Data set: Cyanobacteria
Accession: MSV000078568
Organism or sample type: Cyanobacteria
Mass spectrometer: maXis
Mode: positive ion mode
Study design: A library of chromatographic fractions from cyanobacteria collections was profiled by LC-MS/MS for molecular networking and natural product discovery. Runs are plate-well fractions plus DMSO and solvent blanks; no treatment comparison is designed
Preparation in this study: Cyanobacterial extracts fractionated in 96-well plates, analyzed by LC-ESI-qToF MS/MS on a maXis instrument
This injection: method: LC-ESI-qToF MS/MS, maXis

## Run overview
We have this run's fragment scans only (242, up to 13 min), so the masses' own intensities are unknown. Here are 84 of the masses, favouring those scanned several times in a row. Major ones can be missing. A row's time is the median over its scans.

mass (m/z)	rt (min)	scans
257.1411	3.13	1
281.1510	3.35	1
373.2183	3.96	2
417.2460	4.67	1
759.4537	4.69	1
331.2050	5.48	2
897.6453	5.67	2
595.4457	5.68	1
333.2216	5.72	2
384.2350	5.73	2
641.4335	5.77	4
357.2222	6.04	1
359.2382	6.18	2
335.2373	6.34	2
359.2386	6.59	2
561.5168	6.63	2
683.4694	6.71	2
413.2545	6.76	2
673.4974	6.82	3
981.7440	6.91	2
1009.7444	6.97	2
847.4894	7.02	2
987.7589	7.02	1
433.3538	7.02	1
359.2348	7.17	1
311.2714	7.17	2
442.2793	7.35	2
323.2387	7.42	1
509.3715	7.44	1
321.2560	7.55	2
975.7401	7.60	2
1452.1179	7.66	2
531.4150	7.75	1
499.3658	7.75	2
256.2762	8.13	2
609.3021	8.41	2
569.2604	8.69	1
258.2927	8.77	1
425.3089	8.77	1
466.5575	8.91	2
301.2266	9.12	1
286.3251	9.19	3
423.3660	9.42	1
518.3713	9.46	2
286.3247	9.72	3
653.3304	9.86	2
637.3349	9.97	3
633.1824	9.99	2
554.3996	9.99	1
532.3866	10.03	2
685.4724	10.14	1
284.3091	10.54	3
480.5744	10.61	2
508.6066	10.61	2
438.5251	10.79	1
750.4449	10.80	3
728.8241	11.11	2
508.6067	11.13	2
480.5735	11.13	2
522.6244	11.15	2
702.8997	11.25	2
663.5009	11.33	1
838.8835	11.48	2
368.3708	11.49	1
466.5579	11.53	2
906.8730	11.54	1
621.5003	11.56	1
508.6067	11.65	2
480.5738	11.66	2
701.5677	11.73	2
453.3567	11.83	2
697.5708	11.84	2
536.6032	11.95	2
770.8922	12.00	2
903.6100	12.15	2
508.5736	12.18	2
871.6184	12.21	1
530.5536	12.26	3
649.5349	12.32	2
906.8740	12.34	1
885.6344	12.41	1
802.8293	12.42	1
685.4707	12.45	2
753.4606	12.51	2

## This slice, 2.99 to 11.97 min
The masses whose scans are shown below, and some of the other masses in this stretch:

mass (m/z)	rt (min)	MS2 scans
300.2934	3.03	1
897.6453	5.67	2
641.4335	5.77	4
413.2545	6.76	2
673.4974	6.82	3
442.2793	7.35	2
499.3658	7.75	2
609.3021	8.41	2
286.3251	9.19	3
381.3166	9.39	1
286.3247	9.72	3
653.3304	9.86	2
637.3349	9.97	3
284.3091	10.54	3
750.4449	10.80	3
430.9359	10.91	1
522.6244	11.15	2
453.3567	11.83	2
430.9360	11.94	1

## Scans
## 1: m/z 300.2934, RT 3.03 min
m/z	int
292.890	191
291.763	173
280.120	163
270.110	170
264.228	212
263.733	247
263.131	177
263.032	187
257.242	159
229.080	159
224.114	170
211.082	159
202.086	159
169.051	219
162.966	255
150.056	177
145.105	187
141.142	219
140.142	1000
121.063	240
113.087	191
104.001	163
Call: Ion formula probably C18H38NO2+. This scan alone may not settle the call.

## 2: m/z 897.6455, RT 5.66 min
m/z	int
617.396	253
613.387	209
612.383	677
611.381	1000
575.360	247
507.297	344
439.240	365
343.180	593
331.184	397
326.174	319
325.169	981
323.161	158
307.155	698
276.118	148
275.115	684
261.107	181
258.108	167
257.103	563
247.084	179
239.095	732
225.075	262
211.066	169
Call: Ion formula probably C54H89O10+. Another ion of the same compound would help confirm this.
Assigned peaks: m/z 225.075 C11H13O5+; m/z 257.103 C12H17O6+; m/z 275.115 C12H19O7+; m/z 307.155 C17H23O5+; m/z 323.161 C21H23O3+; m/z 439.240 C34H31+; m/z 507.297 C28H43O8+; m/z 575.360 C33H51O8+; m/z 611.381 C33H55O10+

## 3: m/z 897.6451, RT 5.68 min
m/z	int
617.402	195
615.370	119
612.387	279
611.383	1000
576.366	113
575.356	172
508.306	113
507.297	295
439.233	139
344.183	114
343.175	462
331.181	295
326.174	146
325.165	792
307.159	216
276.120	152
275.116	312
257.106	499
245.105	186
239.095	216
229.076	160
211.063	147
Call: Ion formula probably C54H89O10+. Another ion of the same compound would help confirm this.
Assigned peaks: m/z 325.165 C17H25O6+; m/z 343.175 C17H27O7+; m/z 439.233 C23H35O8+; m/z 507.297 C28H43O8+; m/z 575.356 C33H51O8+; m/z 611.383 C33H55O10+; m/z 617.402 C36H57O8+

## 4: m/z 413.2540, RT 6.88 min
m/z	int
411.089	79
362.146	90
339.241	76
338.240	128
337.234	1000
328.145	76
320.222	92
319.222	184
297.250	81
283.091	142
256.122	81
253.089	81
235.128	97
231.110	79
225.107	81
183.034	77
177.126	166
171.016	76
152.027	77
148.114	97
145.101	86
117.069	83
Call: Ion formula probably C22H37O7+.
Assigned peaks: m/z 117.069 C9H9+; m/z 145.101 C11H13+; m/z 177.126 C12H17O+; m/z 337.234 C20H33O4+ (C2H4O3 lost)

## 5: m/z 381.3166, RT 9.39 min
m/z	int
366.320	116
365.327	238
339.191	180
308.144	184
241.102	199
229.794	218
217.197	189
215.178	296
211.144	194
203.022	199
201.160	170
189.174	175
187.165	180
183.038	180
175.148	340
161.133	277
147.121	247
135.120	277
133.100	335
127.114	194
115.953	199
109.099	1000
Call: Ion formula probably C27H41O+.

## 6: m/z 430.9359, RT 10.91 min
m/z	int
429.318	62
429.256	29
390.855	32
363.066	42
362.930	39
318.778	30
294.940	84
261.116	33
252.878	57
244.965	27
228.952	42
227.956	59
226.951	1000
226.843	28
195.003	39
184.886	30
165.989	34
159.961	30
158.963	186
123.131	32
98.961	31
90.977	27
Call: Reads as inorganic or metal-containing ion.

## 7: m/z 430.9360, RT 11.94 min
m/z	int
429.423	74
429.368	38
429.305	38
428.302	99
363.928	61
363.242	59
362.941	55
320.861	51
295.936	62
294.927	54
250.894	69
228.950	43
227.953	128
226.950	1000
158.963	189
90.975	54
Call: Reads as inorganic or metal-containing ion.

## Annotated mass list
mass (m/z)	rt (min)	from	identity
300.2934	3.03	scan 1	tentatively C18H38NO2+
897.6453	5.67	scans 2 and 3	tentatively C54H89O10+
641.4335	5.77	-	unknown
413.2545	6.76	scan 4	tentatively C22H37O7+
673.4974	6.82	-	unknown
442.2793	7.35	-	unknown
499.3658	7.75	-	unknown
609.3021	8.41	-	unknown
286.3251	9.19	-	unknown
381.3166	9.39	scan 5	tentatively C27H41O+
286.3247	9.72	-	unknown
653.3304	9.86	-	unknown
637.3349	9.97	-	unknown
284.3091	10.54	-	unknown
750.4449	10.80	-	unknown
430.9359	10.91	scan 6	probably an inorganic or metal-containing ion
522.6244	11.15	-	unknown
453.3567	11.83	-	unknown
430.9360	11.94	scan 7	probably an inorganic or metal-containing ion